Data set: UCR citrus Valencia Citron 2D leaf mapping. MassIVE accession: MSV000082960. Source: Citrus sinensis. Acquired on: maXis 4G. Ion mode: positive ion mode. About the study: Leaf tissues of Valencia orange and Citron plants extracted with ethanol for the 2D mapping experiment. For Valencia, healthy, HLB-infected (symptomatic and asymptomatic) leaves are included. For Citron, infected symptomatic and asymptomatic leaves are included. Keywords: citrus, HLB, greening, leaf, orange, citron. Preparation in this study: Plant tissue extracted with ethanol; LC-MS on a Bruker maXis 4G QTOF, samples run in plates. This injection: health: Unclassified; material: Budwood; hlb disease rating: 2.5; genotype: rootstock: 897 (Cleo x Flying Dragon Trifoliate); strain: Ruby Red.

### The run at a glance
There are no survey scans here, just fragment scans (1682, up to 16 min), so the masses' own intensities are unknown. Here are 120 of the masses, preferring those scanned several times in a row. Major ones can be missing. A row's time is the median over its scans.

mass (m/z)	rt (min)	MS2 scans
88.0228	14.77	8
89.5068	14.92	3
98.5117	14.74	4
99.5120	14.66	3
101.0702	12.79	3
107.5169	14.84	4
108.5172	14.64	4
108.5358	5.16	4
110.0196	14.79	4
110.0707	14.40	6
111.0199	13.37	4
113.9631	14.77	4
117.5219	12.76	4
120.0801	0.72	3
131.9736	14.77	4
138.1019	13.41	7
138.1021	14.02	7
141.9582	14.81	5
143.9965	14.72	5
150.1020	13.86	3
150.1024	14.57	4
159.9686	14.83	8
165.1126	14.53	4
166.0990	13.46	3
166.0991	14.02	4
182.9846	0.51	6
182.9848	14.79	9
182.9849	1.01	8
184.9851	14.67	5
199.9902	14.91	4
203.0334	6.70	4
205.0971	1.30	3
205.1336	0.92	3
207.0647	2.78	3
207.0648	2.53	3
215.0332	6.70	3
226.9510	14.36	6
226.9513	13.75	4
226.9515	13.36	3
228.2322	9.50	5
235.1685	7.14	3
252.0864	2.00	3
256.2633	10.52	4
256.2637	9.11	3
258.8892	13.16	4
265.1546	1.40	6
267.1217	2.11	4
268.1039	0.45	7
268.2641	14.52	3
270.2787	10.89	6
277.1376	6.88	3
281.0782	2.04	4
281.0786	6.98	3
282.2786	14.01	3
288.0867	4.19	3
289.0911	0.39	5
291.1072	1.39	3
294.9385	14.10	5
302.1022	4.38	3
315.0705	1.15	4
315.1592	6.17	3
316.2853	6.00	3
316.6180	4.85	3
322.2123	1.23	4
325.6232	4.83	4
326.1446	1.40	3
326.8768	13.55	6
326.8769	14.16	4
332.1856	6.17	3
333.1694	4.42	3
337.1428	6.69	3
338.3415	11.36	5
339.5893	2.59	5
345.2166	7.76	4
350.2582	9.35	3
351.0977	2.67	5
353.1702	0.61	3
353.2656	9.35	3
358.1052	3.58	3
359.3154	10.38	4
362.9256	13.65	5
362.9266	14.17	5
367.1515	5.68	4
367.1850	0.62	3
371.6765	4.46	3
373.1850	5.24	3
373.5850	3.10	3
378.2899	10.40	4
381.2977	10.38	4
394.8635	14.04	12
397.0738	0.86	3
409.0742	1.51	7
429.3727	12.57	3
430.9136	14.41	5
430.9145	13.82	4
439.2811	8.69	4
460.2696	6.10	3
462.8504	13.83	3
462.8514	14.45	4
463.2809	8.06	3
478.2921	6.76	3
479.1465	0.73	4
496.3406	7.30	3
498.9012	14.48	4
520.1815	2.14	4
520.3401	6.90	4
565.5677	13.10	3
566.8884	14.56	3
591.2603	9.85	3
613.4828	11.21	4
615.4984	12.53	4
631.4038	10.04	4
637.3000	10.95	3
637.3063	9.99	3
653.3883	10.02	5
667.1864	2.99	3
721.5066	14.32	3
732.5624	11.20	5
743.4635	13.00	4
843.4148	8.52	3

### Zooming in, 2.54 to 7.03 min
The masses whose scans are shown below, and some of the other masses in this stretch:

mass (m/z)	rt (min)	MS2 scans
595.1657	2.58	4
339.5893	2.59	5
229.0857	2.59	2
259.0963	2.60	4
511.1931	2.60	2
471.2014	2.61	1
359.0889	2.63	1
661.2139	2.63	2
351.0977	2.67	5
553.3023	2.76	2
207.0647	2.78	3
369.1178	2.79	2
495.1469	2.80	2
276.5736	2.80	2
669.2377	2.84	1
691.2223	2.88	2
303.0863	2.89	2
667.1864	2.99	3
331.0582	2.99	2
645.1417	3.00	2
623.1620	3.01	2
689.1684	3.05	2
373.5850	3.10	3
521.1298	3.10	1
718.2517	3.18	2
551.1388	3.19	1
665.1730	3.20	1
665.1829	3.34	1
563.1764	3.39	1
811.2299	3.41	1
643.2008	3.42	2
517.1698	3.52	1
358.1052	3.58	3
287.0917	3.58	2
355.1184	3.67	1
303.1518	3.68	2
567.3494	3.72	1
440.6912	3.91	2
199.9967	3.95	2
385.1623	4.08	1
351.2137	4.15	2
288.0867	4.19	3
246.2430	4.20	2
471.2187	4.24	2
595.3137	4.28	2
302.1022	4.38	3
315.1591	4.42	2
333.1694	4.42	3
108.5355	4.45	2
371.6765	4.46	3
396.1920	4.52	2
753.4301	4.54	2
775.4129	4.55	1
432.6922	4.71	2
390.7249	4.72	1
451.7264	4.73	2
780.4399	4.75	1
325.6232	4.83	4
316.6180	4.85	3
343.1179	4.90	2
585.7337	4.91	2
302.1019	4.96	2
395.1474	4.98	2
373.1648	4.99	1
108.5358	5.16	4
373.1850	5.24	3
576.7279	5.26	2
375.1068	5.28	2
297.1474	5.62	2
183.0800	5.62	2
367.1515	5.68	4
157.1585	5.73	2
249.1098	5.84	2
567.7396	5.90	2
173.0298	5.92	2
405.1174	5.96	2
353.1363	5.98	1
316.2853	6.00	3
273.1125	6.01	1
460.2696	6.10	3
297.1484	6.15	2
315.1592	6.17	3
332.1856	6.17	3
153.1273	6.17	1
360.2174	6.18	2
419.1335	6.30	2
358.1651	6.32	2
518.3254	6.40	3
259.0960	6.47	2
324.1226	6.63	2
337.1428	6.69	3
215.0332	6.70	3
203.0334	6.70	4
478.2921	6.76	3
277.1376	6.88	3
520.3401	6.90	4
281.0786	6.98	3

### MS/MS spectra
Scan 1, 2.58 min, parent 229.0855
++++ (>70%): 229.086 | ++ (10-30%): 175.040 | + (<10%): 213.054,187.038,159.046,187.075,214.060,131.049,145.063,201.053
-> The ion is C14H13O3+.
Peak formulas, by exact mass:
131.049: C9H7O+
175.040: C10H7O3+
187.038: C11H7O3+
187.075: C12H11O2+
201.053: C12H9O3+
213.054: C13H9O3+
229.086: C14H13O3+ precursor

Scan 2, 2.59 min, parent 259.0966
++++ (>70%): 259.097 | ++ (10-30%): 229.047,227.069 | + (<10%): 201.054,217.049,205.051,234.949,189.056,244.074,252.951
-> C15H15O4+; most likely C15H14O4 as [M+H]+. No structure assigned.
Peak formulas, by exact mass:
189.056: C11H9O3+
201.054: C12H9O3+
217.049: C12H9O4+
227.069: C14H11O3+
229.047: C13H9O4+
259.097: C15H15O4+ precursor
Possible structures for C15H14O4 [M+H]+ (probability):
Xanthoxyletin, COc1c2c(cc3oc(=O)ccc13)OC(C)(C)C=C2 (24%)
5-Methoxyseselin, COc1cc2c(c3oc(=O)ccc13)C=CC(C)(C)O2 (7%)
not listed (69%)

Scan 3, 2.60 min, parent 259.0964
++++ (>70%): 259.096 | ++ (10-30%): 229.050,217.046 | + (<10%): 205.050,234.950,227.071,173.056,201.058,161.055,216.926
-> The ion is C15H15O4+.
Peak formulas, by exact mass:
205.050: C11H9O4+
227.071: C14H11O3+
229.050: C13H9O4+
259.096: C15H15O4+ precursor
Possible structures for C15H14O4 [M+H]+ (probability):
5-Methoxyseselin, COc1cc2c(c3oc(=O)ccc13)C=CC(C)(C)O2 (7%)
Alloxanthoxyletin, COc1cc2oc(=O)ccc2c2c1C=CC(C)(C)O2 (4%)
Luvangetin, COc1c2c(cc3ccc(=O)oc13)C=CC(C)(C)O2 (3%)
not listed (86%)

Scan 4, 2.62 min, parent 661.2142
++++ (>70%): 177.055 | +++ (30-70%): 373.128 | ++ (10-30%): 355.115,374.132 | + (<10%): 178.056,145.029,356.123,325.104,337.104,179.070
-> The ion is C32H37O15+.
Peak formulas, by exact mass:
145.029: C9H5O2+
177.055: C10H9O3+
179.070: C10H11O3+
325.104: C19H17O5+
337.104: C20H17O5+
355.115: C20H19O6+
373.128: C20H21O7+

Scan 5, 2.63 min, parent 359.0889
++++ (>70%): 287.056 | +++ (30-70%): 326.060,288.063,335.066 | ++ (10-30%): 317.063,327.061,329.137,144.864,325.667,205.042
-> Ion formula probably C20H16NaO5+. Another ion of the same compound would help confirm this. Much of the strong signal is not assigned to this ion.

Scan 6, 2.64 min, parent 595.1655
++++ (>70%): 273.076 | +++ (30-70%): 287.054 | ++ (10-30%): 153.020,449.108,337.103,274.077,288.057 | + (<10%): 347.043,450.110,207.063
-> The ion is C27H31O15+.
Peak formulas, by exact mass:
207.063: C11H11O4+
273.076: C15H13O5+
287.054: C15H11O6+
347.043: C9H15O14+
449.108: C21H21O11+

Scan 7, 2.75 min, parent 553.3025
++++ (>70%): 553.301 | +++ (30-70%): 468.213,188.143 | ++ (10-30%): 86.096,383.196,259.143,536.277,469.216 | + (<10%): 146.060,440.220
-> C30H41N4O6+; most likely C30H40N4O6 as [M+H]+. No structure assigned.
Peak formulas, by exact mass:
86.096: C5H12N+
146.060: C9H8NO+
188.143: C13H18N+
259.143: C15H19N2O2+
383.196: C22H27N2O4+
468.213: C25H30N3O6+
536.277: C30H38N3O6+
553.301: C30H41N4O6+ precursor

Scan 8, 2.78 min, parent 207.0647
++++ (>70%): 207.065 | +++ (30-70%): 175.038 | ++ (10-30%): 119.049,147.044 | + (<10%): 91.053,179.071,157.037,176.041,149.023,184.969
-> The ion is C11H11O4+. Class: Cinnamic acids and derivatives. Possibly formed in the source.
Peak formulas, by exact mass:
91.053: C7H7+
119.049: C8H7O+
147.044: C9H7O2+
149.023: C8H5O3+
175.038: C10H7O3+
179.071: C10H11O3+
207.065: C11H11O4+ precursor

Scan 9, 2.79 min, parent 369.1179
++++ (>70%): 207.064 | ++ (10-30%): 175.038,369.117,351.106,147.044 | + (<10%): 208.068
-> The ion is C17H21O9+.
Peak formulas, by exact mass:
147.044: C9H7O2+
175.038: C10H7O3+
207.064: C11H11O4+
351.106: C17H19O8+
369.117: C17H21O9+ precursor

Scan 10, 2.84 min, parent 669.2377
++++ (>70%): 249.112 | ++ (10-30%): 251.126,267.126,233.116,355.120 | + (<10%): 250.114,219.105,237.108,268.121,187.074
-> C31H41O16+; most likely C31H40O16 as [M+H]+. No structure assigned.
Peak formulas, by exact mass:
187.074: C12H11O2+
233.116: C14H17O3+
249.112: C14H17O4+
251.126: C14H19O4+
355.120: C13H23O11+
Possible structures for C31H40O16 [M+H]+ (probability):
COc1cc(C2c3c(cc(OC)c(O)c3OC)CC(CO)C2COC2OC(COC(=O)CC(=O)O)C(O)C(O)C2O)cc(OC)c1O (in silico) (16%)
COc1cc(C2c3c(cc(OC)c(O)c3OC)CC(COC3OC(COC(=O)CC(=O)O)C(O)C(O)C3O)C2CO)cc(OC)c1O (in silico) (4%)
not listed (80%)

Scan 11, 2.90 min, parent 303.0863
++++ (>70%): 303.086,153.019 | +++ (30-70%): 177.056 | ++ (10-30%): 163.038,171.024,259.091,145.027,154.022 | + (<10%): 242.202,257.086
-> The ion is C16H15O6+.
Peak formulas, by exact mass:
145.027: C9H5O2+
153.019: C7H5O4+
163.038: C9H7O3+
177.056: C10H9O3+
303.086: C16H15O6+ precursor
Possible structures for C16H14O6 [M+H]+ (probability):
homoeriodictyol chalcone, COc1cc(C=CC(=O)c2c(O)cc(O)cc2O)ccc1O (14%)
COc1ccc(C=CC(=O)c2c(O)cc(O)cc2O)cc1O (3%)
not listed (83%)

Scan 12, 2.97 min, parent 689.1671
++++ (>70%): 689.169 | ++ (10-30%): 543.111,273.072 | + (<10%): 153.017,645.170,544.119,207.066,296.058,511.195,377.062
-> Ion formula probably C30H34NaO17+.
Peak formulas, by exact mass:
153.017: C7H5O4+
207.066: C11H11O4+
273.072: C13H14NaO5+
689.169: C30H34NaO17+ precursor

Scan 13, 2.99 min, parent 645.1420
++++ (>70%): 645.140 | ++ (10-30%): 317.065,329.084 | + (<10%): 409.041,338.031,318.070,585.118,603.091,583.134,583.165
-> C28H30NaO16+; most likely C28H30O16 as [M+Na]+. No structure assigned.
Peak formulas, by exact mass:
409.041: C17H13O12+
585.118: C26H26NaO14+
603.091: C25H24NaO16+
645.140: C28H30NaO16+ precursor

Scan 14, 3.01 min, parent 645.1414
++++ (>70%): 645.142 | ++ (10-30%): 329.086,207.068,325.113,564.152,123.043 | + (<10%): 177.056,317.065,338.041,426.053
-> Ion formula probably C28H30NaO16+.
Peak formulas, by exact mass:
123.043: C7H7O2+
325.113: C12H21O10+
645.142: C28H30NaO16+ precursor

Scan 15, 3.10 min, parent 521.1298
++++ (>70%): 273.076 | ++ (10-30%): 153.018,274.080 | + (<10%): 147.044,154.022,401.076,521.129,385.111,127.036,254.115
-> [M+H]+ of C24H24O13; a weak lead is O=C(O)CC(=O)OCC1OC(Oc2cc(O)c3c(c2)OC(c2ccc(O)cc2)CC3=O)C(O)C(O)C1O or something close to it. Class: Flavonoids.
Peak formulas, by exact mass:
147.044: C9H7O2+
153.018: C7H5O4+
273.076: C15H13O5+
385.111: C17H21O10+
521.129: C24H25O13+ precursor

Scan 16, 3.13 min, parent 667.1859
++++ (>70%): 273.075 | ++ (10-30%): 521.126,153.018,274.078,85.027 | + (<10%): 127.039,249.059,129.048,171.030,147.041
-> [M+H]+ of C30H34O17; a weak lead is 6''-O-Malonylnaringin, CC1OC(OC2C(Oc3cc(O)c4c(c3)OC(c3ccc(O)cc3)CC4=O)OC(COC(=O)CC(=O)O)C(O)C2O)C(O)C(O)C1O or something close to it. Class: Flavonoids.
Peak formulas, by exact mass:
85.027: C4H5O2+
127.039: C6H7O3+
153.018: C7H5O4+
171.030: C7H7O5+
249.059: C9H13O8+
273.075: C15H13O5+
521.126: C24H25O13+

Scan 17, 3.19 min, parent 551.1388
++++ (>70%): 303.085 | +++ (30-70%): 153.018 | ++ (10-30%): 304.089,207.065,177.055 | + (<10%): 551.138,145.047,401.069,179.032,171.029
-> C25H27O14+; most likely C25H26O14 as [M+H]+. No structure assigned. Class: Flavonoids.
Peak formulas, by exact mass:
153.018: C7H5O4+
171.029: C7H7O5+
177.055: C10H9O3+
207.065: C11H11O4+
303.085: C16H15O6+
401.069: C16H17O12+
551.138: C25H27O14+ precursor
Possible structures for C25H26O14 [M+H]+ (probability):
COc1ccc(C2CC(=O)c3c(O)cc(OC4OC(COC(=O)CC(=O)O)C(O)C(O)C4O)cc3O2)cc1O (in silico) (19%)
not listed (81%)

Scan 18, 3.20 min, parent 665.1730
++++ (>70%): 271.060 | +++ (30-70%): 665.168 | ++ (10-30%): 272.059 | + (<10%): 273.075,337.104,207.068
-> The ion is C30H33O17+.
Peak formulas, by exact mass:
271.060: C15H11O5+
273.075: C15H13O5+
337.104: C20H17O5+
665.168: C30H33O17+ precursor

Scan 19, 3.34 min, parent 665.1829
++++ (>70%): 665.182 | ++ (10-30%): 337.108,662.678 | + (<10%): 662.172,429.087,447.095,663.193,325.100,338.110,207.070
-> The ion is C32H34NaO14+. Another ion of the same compound would help confirm this.
Peak formulas, by exact mass:
447.095: C21H19O11+
665.182: C32H34NaO14+ precursor

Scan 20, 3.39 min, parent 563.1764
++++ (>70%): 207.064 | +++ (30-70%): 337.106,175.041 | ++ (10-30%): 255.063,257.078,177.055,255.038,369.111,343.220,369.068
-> Ion formula probably C27H31O13+.
Peak formulas, by exact mass:
177.055: C10H9O3+
207.064: C11H11O4+
255.063: C15H11O4+
257.078: C15H13O4+
337.106: C20H17O5+
369.068: C12H17O13+
369.111: C24H17O4+

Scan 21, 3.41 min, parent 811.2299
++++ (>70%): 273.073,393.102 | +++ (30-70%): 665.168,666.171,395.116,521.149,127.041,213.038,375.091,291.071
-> Ion formula probably C36H43O21+.
Peak formulas, by exact mass:
213.038: C9H9O6+
273.073: C15H13O5+
291.071: C11H15O9+
375.091: C15H19O11+
393.102: C15H21O12+
395.116: C15H23O12+
521.149: C21H29O15+
665.168: C30H33O17+

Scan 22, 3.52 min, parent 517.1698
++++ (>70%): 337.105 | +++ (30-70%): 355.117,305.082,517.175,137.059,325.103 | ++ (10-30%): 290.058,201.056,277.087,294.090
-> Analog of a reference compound (COc1cc(C2Oc3c(OC)cc(C=CC(=O)OC4CC(O)(C(=O)O)CC(O)C4O)cc3C2CO)ccc1O); mass difference -30.0106, -CH2O. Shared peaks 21, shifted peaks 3. That gives C26H28O11 ([M+H]+). The formula is firmer than the structure.
Peak formulas, by exact mass:
137.059: C8H9O2+
201.056: C12H9O3+
277.087: C18H13O3+
305.082: C19H13O4+
325.103: C19H17O5+
337.105: C20H17O5+
355.117: C20H19O6+
517.175: C26H29O11+ precursor

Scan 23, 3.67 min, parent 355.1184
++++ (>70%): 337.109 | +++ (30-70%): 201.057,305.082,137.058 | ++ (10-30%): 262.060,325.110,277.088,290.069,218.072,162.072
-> C20H19O6+; most likely C20H18O6 as [M+H]+. No structure assigned.
Peak formulas, by exact mass:
277.088: C18H13O3+
305.082: C19H13O4+
337.109: C20H17O5+

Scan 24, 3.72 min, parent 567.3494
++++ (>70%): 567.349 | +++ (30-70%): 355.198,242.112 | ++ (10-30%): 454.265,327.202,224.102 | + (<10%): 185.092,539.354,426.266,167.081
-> C27H47N6O7+; most likely C27H46N6O7 as [M+H]+. No structure assigned. Class: Carboxylic acids and derivatives.
Peak formulas, by exact mass:
167.081: C8H11N2O2+
185.092: C8H13N2O3+
224.102: C10H14N3O3+
327.202: C15H27N4O4+
355.198: C16H27N4O5+
539.354: C26H47N6O6+
567.349: C27H47N6O7+ precursor
Possible structures for C27H46N6O7 [M+H]+ (probability):
Cyclo(glycylleucylvalylleucylprolylseryl), CC(C)CC1N=C(O)C(C(C)C)N=C(O)C(CC(C)C)N=C(O)CN=C(O)C(CO)N=C(O)C2CCCN2C1=O (9%)
CCC(C)C1NC(=O)CNC(=O)C(CO)NC(=O)C2CCCN2C(=O)C(C(C)CC)NC(=O)C(C(C)C)NC1=O (in silico) (6%)
not listed (85%)

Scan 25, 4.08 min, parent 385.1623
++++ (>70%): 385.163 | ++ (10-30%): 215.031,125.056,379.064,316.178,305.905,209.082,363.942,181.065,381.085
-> Ion formula probably C20H26NaO6+.

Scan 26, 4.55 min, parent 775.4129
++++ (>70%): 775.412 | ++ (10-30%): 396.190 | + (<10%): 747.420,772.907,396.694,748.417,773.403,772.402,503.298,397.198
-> C38H56N8NaO8+; most likely C38H56N8O8 as [M+Na]+. No structure assigned. Class: Carboxylic acids and derivatives. Another ion of the same compound would help confirm this.
Peak formulas, by exact mass:
747.420: C37H56N8NaO7+
775.412: C38H56N8NaO8+ precursor

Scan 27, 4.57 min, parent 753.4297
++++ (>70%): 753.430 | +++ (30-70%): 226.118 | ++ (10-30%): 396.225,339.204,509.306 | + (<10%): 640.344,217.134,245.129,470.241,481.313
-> Comes out with scan 26, and together they fit one molecule, C38H56N8O8, as [M+Na]+ there and [M+H]+ here. The ion is then C38H57N8O8+.
Peak formulas, by exact mass:
217.134: C13H17N2O+
226.118: C10H16N3O3+
753.430: C38H57N8O8+ precursor

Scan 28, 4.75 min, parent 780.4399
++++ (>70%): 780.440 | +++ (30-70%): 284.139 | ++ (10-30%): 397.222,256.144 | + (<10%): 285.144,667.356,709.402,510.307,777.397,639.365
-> C39H58N9O8+; most likely C39H57N9O8 as [M+H]+. No structure assigned. Class: Carboxylic acids and derivatives.
Peak formulas, by exact mass:
256.144: C15H18N3O+
284.139: C16H18N3O2+
709.402: C36H53N8O7+
780.440: C39H58N9O8+ precursor

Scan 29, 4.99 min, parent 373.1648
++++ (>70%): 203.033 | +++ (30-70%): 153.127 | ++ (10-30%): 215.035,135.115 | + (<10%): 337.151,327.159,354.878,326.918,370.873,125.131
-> C21H25O6+; most likely C21H24O6 as [M+H]+. No structure assigned. Class: Coumarins and derivatives.
Peak formulas, by exact mass:
125.131: C9H17+
135.115: C10H15+
153.127: C10H17O+
203.033: C11H7O4+
215.035: C12H7O4+
327.159: C20H23O4+
Possible structures for C21H24O6 [M+H]+ (probability):
6',7'-Dihydroxybergamottin, CC(=CCOc1c2ccoc2cc2oc(=O)ccc12)CCC(O)C(C)(C)O (46%)
CC(=CCOc1c2occc2cc2ccc(=O)oc12)CCC(O)C(C)(C)O (22%)
CC(=CCOc1cc(=O)oc2cc3occc3cc12)CCC(O)C(C)(C)O (7%)
not listed (25%)

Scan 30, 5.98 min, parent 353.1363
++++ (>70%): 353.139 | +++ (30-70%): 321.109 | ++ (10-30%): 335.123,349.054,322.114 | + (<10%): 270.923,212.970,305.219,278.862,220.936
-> Ion formula probably C19H22NaO5+.
Peak formulas, by exact mass:
321.109: C18H18NaO4+
335.123: C19H20NaO4+
353.139: C19H22NaO5+ precursor

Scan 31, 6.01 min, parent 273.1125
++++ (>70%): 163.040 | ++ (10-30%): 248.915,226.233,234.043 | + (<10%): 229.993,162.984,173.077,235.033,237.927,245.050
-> Ion formula probably C16H17O4+. A better scan would help confirm this.

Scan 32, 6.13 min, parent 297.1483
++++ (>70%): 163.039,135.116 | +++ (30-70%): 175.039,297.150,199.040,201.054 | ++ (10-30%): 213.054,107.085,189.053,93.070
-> The ion is C19H21O3+. Class: Prenol lipids.
Peak formulas, by exact mass:
93.070: C7H9+
107.085: C8H11+
135.116: C10H15+
163.039: C9H7O3+
175.039: C10H7O3+
189.053: C11H9O3+
199.040: C12H7O3+
201.054: C12H9O3+
213.054: C13H9O3+
297.150: C19H21O3+ precursor

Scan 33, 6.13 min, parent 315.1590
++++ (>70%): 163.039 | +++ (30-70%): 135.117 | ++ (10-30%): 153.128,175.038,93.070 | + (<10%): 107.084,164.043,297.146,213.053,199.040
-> C19H23O4+; most likely C19H22O4 as [M+H]+. No structure assigned.
Peak formulas, by exact mass:
93.070: C7H9+
107.084: C8H11+
135.117: C10H15+
153.128: C10H17O+
163.039: C9H7O3+
175.038: C10H7O3+
297.146: C19H21O3+
Possible structures (probability):
CC(=CCOc1ccc2ccc(=O)oc2c1)CCC1OC1(C)C as [M+H]+ (13%)
Marmin, CC(=CCOc1ccc2ccc(=O)oc2c1)CCC(O)C(C)(C)O as [M+H-H2O]+ (12%)
C=C(C)C(O)CCC(C)=CCOc1ccc2ccc(=O)oc2c1 as [M+H]+ (6%)
7-(8-hydroxy-3,7-dimethylocta-2,6-dienoxy)chromen-2-one, CC(=CCCC(C)=CCOc1ccc2ccc(=O)oc2c1)CO as [M+H]+ (3%)
not listed (66%)

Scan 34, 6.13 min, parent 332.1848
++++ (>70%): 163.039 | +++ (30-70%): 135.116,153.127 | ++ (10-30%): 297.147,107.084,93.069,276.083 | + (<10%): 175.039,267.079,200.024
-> Appears at about the same time as scan 33, and the two masses fit one molecule, C19H22O4, as [M+H]+ there and [M+NH4]+ here. So this ion is probably C19H26NO4+.
Peak formulas, by exact mass:
93.069: C7H9+
107.084: C8H11+
135.116: C10H15+
153.127: C10H17O+
163.039: C9H7O3+
175.039: C10H7O3+
297.147: C19H21O3+
Possible structures for C19H22O4 [M+NH4]+ (probability):
CC(=CCOc1ccc2ccc(=O)oc2c1)CCC1OC1(C)C (10%)
C=C(C)C(O)CCC(C)=CCOc1ccc2ccc(=O)oc2c1 (3%)
not listed (87%)

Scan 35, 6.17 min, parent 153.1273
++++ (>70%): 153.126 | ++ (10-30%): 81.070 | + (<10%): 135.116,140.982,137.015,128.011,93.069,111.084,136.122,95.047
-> C10H17O+; most likely C10H16O as [M+H]+. No structure assigned.
Peak formulas, by exact mass:
81.070: C6H9+
93.069: C7H9+
135.116: C10H15+
153.126: C10H17O+ precursor
Possible structures for C10H16O [M+H]+ (probability):
Thujone, CC1C(=O)CC2(C(C)C)CC12 (38%)
Carveol, C=C(C)C1CC=C(C)C(O)C1 (14%)
Piperitone, CC1=CC(=O)C(C(C)C)CC1 (10%)
not listed (38%)

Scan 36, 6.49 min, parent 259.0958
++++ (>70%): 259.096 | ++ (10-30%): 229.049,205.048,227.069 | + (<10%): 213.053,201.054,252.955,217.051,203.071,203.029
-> C15H15O4+; most likely C15H14O4 as [M+H]+. No structure assigned.
Peak formulas, by exact mass:
201.054: C12H9O3+
203.071: C12H11O3+
205.048: C11H9O4+
213.053: C13H9O3+
217.051: C12H9O4+
227.069: C14H11O3+
229.049: C13H9O4+
259.096: C15H15O4+ precursor
Possible structures for C15H14O4 [M+H]+ (probability):
Xanthoxyletin, COc1c2c(cc3oc(=O)ccc13)OC(C)(C)C=C2 (24%)
5-Methoxyseselin, COc1cc2c(c3oc(=O)ccc13)C=CC(C)(C)O2 (7%)
not listed (69%)

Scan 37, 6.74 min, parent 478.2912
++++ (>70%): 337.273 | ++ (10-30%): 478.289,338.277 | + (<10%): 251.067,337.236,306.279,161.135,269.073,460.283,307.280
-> Lipid: LPE 18:2 (C23H44NO7P, [M+H]+).
Peak formulas, by exact mass:
251.067: C9H16O6P+
306.279: C20H36NO+
337.236: C20H33O4+
337.273: C21H37O3+
478.289: C23H45NO7P+ precursor

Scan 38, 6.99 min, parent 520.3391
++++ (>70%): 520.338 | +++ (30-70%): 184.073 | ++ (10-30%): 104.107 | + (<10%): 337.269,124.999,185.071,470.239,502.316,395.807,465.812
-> [M+H]+ of LPC 18:2, C26H50NO7P (rule-based lipid annotation). Double-bond position and branching are not determined.
Peak formulas, by exact mass:
104.107: C5H14NO+
124.999: C2H6O4P+
184.073: C5H15NO4P+
520.338: C26H51NO7P+ precursor

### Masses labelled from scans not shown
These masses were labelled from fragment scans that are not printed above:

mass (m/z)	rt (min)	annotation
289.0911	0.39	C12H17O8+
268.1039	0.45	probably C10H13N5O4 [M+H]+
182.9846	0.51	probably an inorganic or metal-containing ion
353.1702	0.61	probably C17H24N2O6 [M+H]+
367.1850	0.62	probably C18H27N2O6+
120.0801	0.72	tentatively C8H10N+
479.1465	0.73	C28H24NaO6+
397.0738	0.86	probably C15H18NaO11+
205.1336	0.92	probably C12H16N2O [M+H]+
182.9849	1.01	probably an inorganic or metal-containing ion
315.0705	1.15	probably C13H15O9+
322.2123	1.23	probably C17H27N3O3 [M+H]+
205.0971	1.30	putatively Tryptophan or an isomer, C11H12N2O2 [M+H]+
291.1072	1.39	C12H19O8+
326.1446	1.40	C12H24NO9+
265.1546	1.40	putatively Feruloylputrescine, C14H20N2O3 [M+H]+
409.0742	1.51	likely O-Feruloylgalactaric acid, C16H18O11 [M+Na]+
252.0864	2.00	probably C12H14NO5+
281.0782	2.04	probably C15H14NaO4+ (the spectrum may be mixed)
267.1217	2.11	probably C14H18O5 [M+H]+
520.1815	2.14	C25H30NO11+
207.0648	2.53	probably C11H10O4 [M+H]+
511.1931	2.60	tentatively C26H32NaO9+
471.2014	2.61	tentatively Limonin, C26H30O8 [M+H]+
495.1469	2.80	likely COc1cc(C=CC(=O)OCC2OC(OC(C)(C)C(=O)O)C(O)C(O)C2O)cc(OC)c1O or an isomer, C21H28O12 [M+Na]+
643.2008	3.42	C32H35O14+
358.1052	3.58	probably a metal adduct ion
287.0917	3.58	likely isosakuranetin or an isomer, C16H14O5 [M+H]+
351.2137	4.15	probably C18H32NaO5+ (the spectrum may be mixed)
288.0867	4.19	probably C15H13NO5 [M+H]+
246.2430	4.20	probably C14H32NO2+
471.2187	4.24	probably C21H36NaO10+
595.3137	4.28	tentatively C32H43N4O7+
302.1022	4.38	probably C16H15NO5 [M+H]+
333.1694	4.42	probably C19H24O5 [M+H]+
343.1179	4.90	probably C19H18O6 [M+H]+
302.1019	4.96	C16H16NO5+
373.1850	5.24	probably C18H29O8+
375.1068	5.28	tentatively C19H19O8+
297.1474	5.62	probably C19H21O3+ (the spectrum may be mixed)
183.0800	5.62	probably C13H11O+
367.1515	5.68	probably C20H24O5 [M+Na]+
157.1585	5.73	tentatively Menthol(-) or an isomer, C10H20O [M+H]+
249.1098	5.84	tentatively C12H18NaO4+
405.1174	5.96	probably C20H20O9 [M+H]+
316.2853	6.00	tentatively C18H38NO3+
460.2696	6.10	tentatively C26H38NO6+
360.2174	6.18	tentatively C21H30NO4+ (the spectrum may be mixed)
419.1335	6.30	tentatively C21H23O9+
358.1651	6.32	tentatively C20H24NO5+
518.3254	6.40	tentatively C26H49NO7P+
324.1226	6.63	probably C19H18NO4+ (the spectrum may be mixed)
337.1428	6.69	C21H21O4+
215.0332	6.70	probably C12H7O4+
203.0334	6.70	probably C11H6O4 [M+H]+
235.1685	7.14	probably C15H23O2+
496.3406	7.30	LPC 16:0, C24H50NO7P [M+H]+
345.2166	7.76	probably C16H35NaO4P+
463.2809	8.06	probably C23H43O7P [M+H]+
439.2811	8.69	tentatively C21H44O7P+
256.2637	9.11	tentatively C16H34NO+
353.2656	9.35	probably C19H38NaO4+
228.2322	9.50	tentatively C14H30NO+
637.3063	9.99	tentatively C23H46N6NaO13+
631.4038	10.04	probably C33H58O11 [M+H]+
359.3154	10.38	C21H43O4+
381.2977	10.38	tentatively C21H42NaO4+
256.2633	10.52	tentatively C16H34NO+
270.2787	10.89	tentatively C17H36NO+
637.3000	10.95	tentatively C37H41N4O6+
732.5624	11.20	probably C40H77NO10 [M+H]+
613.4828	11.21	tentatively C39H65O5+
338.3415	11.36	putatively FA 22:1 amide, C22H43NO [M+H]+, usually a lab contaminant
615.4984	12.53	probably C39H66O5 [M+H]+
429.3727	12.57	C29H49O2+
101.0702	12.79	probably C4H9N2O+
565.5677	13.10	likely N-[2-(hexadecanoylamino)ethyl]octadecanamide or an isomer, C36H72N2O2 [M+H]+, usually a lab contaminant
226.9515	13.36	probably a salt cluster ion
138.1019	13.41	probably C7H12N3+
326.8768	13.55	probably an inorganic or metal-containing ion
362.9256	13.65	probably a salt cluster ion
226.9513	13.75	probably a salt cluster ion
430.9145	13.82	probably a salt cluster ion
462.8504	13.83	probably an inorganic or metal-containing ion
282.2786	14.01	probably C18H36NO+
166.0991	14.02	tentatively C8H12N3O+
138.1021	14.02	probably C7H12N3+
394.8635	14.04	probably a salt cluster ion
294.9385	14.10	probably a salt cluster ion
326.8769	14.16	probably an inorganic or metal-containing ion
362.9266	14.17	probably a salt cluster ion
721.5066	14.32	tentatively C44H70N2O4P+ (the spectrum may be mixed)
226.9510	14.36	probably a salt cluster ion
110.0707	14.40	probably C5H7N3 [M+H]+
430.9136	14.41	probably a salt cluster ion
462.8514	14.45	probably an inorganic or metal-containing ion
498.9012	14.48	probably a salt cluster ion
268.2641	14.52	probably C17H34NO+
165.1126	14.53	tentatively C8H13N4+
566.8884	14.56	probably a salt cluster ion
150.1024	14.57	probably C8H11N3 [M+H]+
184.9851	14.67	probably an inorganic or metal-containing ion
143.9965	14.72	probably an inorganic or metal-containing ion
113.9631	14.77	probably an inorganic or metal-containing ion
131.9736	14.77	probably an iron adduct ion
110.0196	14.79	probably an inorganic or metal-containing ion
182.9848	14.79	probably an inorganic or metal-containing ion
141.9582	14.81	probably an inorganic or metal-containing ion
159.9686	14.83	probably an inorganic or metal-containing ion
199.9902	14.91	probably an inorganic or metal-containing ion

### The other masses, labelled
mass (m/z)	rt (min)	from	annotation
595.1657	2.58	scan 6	C27H31O15+
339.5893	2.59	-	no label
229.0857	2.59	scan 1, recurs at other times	C14H13O3+ (perhaps background, or a peak's tail)
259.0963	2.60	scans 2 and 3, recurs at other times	probably C15H14O4 [M+H]+ (perhaps background, or a peak's tail)
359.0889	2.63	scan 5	tentatively C20H16NaO5+ (the spectrum may be mixed)
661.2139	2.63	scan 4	C32H37O15+
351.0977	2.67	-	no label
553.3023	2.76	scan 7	probably C30H40N4O6 [M+H]+
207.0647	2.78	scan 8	C11H11O4+
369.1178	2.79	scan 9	C17H21O9+
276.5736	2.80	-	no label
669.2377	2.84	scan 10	probably C31H40O16 [M+H]+
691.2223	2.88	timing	probably [M+Na]+ of the molecule that gives 669.2377 (C31H40O16)
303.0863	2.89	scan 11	C16H15O6+
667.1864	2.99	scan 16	tentatively 6''-O-Malonylnaringin or an isomer, C30H34O17 [M+H]+
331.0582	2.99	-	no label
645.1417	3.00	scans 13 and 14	probably C28H30O16 [M+Na]+
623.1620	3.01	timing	probably [M+H]+ of the molecule that gives 645.1417 (C28H30O16)
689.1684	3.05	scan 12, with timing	probably [M+Na]+ of the molecule that gives 667.1864 (tentatively 6''-O-Malonylnaringin or an isomer)
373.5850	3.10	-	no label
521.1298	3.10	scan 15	tentatively O=C(O)CC(=O)OCC1OC(Oc2cc(O)c3c(c2)OC(c2ccc(O)cc2)CC3=O)C(O)C(O)C1O or an isomer, C24H24O13 [M+H]+
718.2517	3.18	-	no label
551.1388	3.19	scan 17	probably C25H26O14 [M+H]+
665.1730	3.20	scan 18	C30H33O17+
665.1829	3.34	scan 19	probably C32H34NaO14+
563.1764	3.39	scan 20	tentatively C27H31O13+
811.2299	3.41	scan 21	tentatively C36H43O21+
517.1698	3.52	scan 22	probably C26H28O11 [M+H]+
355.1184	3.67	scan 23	probably C20H18O6 [M+H]+
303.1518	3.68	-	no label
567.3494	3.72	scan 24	probably C27H46N6O7 [M+H]+
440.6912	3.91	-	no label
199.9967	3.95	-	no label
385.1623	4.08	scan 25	tentatively C20H26NaO6+
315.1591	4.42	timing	probably [M+H-H2O]+ of the molecule that gives 333.1694 (C19H24O5)
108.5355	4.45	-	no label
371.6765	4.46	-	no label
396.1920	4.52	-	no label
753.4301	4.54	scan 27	probably C38H56N8O8 [M+H]+
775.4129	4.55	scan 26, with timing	probably [M+Na]+ of the molecule that gives 753.4301 (C38H56N8O8)
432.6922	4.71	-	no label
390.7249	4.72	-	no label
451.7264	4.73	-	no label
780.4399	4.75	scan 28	probably C39H57N9O8 [M+H]+
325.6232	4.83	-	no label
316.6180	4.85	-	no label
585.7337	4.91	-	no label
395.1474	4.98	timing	probably [M+Na]+ of the molecule that gives 373.1648 (C21H24O6)
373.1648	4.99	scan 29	probably C21H24O6 [M+H]+
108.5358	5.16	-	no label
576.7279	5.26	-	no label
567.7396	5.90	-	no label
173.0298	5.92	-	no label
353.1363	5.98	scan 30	tentatively C19H22NaO5+
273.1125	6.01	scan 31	tentatively C16H17O4+
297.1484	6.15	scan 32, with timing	probably [M+H-H2O]+ of the molecule that gives 315.1592 (C19H22O4)
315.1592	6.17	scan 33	probably C19H22O4 [M+H]+
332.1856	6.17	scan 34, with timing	probably [M+NH4]+ of the molecule that gives 315.1592 (C19H22O4)
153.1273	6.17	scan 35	probably C10H16O [M+H]+
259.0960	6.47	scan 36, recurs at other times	probably C15H14O4 [M+H]+ (perhaps background, or a peak's tail)
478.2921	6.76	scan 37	LPE 18:2, C23H44NO7P [M+H]+
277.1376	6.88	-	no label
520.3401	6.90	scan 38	LPC 18:2, C26H50NO7P [M+H]+
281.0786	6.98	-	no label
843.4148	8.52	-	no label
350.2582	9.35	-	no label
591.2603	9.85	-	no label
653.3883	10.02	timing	probably [M+Na]+ of the molecule that gives 631.4038 (C33H58O11)
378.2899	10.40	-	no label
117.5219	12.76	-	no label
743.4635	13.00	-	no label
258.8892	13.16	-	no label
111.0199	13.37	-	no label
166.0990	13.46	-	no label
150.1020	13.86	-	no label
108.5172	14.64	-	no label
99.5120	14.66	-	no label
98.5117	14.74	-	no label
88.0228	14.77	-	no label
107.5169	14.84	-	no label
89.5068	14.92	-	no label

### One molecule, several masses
- At 2.84 min, 2 masses probably come from one molecule, C31H40O16: 669.2377 [M+H]+ and 691.2223 [M+Na]+.
- At 2.99 min, 2 masses probably come from one molecule, tentatively 6''-O-Malonylnaringin or an isomer (C30H34O17): 667.1864 [M+H]+ and 689.1684 [M+Na]+.
- At 3.00 min, 2 masses probably come from one molecule, C28H30O16: 645.1417 [M+Na]+ and 623.1620 [M+H]+.
- At 4.42 min, 2 masses probably come from one molecule, C19H24O5: 333.1694 [M+H]+ and 315.1591 [M+H-H2O]+.
- At 4.54 min, 2 masses probably come from one molecule, C38H56N8O8: 753.4301 [M+H]+ and 775.4129 [M+Na]+.
- At 4.99 min, 2 masses probably come from one molecule, C21H24O6: 373.1648 [M+H]+ and 395.1474 [M+Na]+.
- At 6.17 min, 3 masses probably come from one molecule, C19H22O4: 315.1592 [M+H]+, 332.1856 [M+NH4]+ and 297.1484 [M+H-H2O]+.
- At 10.04 min, 2 masses probably come from one molecule, C33H58O11: 631.4038 [M+H]+ and 653.3883 [M+Na]+.